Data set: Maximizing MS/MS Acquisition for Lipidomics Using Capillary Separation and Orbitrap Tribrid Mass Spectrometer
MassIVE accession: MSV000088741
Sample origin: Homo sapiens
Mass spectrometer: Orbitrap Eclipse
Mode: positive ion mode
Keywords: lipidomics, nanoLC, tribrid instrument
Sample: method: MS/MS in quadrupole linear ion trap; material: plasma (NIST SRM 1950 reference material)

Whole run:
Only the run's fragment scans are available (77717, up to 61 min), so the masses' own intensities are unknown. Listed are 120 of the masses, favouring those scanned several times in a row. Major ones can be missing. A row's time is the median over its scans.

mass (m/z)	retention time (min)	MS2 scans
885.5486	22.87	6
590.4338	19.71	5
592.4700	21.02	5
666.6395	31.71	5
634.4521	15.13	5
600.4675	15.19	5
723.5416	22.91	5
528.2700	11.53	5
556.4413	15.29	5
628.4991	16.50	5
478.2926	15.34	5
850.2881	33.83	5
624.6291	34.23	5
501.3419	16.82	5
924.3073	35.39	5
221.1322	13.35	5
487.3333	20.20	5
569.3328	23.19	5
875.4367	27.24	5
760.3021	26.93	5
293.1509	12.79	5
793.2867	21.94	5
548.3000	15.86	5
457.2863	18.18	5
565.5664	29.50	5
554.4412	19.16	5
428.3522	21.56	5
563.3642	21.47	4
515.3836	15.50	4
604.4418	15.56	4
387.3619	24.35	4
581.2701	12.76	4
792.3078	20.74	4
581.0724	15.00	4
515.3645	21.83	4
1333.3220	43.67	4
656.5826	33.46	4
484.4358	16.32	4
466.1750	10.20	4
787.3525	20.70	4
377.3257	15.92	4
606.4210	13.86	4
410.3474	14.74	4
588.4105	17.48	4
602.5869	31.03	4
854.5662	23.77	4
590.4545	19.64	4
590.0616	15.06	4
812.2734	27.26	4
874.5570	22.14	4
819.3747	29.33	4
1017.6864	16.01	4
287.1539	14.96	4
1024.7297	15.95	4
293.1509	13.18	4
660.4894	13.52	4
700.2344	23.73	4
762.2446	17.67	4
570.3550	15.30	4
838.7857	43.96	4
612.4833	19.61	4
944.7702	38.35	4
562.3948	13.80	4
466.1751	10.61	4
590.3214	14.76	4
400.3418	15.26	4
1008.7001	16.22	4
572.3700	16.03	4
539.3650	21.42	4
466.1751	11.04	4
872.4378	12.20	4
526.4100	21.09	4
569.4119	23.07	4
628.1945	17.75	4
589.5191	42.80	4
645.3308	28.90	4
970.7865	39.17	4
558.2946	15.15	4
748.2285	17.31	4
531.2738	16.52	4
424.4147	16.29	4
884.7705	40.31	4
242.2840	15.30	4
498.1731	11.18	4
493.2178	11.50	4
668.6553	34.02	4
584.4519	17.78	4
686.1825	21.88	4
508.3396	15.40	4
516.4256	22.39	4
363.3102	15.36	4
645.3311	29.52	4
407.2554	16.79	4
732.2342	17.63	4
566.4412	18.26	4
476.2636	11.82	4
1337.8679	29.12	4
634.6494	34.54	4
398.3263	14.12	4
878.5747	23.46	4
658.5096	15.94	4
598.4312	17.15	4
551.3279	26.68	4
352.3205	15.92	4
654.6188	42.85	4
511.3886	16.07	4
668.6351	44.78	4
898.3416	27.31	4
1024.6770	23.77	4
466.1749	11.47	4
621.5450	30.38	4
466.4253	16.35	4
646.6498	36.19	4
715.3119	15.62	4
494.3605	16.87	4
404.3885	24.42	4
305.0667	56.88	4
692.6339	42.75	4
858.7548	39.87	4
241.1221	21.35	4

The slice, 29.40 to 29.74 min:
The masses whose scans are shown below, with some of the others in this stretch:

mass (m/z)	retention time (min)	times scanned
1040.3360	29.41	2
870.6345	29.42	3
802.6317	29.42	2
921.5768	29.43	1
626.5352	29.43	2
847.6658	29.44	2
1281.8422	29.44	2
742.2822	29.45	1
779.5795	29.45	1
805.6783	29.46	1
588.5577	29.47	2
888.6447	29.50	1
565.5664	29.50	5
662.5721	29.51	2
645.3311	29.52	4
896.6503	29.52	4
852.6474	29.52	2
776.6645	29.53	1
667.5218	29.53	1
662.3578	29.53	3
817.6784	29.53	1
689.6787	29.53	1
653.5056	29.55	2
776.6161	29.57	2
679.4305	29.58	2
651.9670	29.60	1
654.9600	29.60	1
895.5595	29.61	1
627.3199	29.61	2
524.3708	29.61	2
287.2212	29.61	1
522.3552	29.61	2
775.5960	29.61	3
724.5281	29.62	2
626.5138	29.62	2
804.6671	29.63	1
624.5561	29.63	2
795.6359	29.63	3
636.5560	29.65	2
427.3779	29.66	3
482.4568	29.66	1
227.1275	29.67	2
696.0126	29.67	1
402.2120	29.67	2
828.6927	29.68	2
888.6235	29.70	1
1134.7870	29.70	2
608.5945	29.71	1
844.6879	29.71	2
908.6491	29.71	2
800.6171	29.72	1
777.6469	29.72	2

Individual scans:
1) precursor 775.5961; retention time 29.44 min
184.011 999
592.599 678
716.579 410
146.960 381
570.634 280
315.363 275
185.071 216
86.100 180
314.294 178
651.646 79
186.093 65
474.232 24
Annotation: Lipid PC 34:2 (C42H80NO8P, [M+NH4]+); chains and positions are not fixed. (p = 0.94).
Peak formulas, by exact mass:
184.011: C6H4N2O5+•
185.071: C11H9N2O+
592.599: C39H78NO2+

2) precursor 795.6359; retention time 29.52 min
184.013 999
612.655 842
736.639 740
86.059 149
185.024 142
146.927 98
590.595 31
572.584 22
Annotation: Likely the lipid SM 39:1;O2 (C44H89N2O6P, [M+Na]+). Another ion of the same compound would help confirm this. (p = 0.83).
Peak formulas, by exact mass:
86.059: C4H8NO+
184.013: C5H8NNaO3P+

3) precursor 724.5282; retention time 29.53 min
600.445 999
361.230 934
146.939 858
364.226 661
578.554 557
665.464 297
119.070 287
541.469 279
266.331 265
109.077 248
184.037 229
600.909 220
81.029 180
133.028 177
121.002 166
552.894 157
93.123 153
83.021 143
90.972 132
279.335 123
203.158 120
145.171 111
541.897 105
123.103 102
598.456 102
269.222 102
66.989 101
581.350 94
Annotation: Tentative composition C41H75NO7P+. A better scan would help confirm this.

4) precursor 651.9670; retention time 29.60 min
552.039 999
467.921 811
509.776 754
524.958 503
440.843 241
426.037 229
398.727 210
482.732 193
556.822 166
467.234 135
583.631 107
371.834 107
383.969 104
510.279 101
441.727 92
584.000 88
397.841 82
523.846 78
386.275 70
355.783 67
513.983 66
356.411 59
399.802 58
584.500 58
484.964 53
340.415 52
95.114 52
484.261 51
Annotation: Reads as inorganic or metal-containing ion. (p = 0.65)

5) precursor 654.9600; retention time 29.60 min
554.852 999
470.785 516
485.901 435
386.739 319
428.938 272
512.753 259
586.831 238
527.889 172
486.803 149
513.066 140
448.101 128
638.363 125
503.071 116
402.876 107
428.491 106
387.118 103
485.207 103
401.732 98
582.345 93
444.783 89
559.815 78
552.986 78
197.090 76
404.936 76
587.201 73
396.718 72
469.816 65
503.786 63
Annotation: Reads as inorganic or metal-containing ion. (p = 0.65)

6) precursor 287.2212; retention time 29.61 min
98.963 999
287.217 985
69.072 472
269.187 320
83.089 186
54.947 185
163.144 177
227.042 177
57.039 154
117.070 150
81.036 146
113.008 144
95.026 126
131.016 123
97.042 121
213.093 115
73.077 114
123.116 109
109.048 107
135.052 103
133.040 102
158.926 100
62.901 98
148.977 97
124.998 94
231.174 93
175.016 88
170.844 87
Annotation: No annotation.

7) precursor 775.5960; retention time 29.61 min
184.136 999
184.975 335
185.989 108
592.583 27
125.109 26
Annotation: Tentatively the lipid PC 34:2 (C42H80NO8P, [M+NH4]+). A better scan would help confirm this. (p = 0.69)

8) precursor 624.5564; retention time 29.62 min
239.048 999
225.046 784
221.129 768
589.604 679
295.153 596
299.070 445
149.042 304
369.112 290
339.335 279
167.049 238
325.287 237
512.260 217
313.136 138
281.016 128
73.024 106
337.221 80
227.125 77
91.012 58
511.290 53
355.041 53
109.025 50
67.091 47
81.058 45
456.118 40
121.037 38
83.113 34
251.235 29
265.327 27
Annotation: Tentative composition C38H74NO5+. A better scan would help confirm this.

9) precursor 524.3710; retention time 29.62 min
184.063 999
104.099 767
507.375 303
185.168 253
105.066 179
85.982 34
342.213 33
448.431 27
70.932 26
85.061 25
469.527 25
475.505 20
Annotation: The ion is C26H55NO7P+. A better scan would help confirm this. Some main peaks are unassigned, so the spectrum may be mixed.

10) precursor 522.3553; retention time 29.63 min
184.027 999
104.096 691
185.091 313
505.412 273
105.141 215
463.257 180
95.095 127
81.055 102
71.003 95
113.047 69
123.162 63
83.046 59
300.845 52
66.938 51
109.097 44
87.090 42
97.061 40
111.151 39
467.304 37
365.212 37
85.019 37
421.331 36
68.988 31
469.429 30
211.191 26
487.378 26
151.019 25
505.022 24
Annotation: The ion is C26H53NO7P+. A better scan would help confirm this. Some main peaks are unassigned, so the spectrum may be mixed.

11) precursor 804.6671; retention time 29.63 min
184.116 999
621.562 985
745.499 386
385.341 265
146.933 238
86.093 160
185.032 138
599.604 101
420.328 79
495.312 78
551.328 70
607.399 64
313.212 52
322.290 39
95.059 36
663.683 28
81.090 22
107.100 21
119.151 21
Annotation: Tentative composition C45H92N2O7P+. What was isolated is the M+1 isotope of that ion.

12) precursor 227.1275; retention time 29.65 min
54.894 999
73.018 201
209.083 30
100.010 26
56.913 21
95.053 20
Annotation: The ion is C12H19O4+. A better scan would help confirm this. Some main peaks are unassigned, so the spectrum may be mixed.

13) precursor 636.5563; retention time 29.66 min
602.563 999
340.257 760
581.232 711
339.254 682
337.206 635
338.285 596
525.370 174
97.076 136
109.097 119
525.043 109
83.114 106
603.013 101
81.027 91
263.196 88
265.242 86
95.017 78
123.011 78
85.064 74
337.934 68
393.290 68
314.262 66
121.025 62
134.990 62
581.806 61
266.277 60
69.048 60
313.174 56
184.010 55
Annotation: Tentative composition C39H74NO5+. A better scan would help confirm this. Some main peaks are unassigned, so the spectrum may be mixed.

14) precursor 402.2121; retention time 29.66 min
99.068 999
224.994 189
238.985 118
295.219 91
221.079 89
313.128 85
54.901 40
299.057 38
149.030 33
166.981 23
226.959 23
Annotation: Reads as siloxane background ion. A better scan would help confirm this. (p = 0.93)

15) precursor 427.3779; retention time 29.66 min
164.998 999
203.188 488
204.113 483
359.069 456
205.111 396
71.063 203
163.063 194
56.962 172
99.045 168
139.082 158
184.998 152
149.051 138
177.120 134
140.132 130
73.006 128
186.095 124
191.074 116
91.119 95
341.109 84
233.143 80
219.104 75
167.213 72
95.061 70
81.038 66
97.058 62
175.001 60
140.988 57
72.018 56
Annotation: The ion is C26H51O4+. A better scan would help confirm this. Some main peaks are unassigned, so the spectrum may be mixed.

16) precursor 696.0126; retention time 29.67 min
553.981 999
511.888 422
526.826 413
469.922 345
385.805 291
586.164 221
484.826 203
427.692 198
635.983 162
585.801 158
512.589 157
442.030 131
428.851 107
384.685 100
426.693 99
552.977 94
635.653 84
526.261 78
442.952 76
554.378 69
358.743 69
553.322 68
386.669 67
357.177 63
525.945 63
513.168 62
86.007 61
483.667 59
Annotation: Reads as inorganic or metal-containing ion. (p = 0.65)

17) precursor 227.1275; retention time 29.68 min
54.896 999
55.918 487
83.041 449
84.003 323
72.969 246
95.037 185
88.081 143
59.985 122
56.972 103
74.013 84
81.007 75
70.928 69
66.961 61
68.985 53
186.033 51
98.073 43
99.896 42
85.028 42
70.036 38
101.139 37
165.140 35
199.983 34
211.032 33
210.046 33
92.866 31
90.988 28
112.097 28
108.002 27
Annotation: The ion is C12H19O4+. A better scan would help confirm this. Some main peaks are unassigned, so the spectrum may be mixed.

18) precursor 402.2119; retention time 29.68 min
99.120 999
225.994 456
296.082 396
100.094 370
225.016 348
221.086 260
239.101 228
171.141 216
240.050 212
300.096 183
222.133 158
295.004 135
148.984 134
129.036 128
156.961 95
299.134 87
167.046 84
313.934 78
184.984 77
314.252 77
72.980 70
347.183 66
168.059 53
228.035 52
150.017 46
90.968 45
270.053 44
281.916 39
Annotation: Reads as siloxane background ion. A better scan would help confirm this. (p = 0.93)

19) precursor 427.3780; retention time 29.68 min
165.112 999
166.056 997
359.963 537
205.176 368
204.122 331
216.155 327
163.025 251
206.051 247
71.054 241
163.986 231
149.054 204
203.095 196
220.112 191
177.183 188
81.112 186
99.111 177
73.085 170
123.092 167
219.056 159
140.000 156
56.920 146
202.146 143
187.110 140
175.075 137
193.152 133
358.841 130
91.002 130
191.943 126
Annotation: Tentative composition C26H51O4+. Some main peaks are unassigned, so the spectrum may be mixed.

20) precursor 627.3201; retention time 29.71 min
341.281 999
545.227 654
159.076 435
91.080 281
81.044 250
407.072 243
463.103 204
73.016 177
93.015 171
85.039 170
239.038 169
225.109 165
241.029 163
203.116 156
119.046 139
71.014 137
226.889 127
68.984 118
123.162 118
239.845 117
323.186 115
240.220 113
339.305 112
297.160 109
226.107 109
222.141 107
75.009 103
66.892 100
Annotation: Unknown.

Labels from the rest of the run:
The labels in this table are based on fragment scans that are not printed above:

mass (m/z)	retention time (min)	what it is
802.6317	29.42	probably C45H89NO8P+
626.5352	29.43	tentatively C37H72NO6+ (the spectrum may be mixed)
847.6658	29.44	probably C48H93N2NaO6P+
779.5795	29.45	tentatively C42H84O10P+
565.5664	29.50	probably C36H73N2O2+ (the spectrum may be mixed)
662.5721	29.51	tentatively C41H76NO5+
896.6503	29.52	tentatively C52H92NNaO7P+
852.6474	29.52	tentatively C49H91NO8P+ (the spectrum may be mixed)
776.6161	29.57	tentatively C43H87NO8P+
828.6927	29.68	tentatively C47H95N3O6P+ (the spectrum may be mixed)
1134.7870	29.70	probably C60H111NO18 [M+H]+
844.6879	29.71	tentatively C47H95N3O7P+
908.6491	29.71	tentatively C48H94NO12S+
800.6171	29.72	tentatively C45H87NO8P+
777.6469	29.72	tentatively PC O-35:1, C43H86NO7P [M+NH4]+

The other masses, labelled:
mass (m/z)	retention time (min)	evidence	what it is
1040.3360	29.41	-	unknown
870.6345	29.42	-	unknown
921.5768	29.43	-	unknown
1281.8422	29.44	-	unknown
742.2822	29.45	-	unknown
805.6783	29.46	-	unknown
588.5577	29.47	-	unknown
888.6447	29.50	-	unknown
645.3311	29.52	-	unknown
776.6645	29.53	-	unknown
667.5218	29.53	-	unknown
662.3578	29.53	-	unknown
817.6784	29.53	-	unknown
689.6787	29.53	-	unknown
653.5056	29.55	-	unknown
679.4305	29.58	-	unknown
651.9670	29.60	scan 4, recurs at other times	probably an inorganic or metal-containing ion (perhaps background, or a peak's tail)
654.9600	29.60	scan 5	probably an inorganic or metal-containing ion
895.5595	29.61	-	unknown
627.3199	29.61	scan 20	unknown
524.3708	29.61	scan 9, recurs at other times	probably C26H55NO7P+ (the spectrum may be mixed) (perhaps background, or a peak's tail)
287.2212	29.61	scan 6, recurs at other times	unknown (perhaps background, or a peak's tail)
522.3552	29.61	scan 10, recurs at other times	probably C26H53NO7P+ (the spectrum may be mixed) (perhaps background, or a peak's tail)
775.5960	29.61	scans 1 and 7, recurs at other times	PC 34:2, C42H80NO8P [M+NH4]+ (perhaps background, or a peak's tail)
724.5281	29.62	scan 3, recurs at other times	tentatively C41H75NO7P+ (perhaps background, or a peak's tail)
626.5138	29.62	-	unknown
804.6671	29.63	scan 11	perhaps an isotope peak of C45H92N2O7P+
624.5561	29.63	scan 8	tentatively C38H74NO5+
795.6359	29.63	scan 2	likely SM 39:1;O2, C44H89N2O6P [M+Na]+
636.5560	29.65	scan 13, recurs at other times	tentatively C39H74NO5+ (the spectrum may be mixed) (perhaps background, or a peak's tail)
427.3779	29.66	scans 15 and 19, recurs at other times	probably C26H51O4+ (the spectrum may be mixed) (perhaps background, or a peak's tail)
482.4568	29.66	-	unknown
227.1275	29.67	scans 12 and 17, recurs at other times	probably C12H19O4+ (the spectrum may be mixed) (perhaps background, or a peak's tail)
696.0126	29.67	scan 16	probably an inorganic or metal-containing ion
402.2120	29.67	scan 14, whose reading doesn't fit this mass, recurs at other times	unknown (perhaps background, or a peak's tail)
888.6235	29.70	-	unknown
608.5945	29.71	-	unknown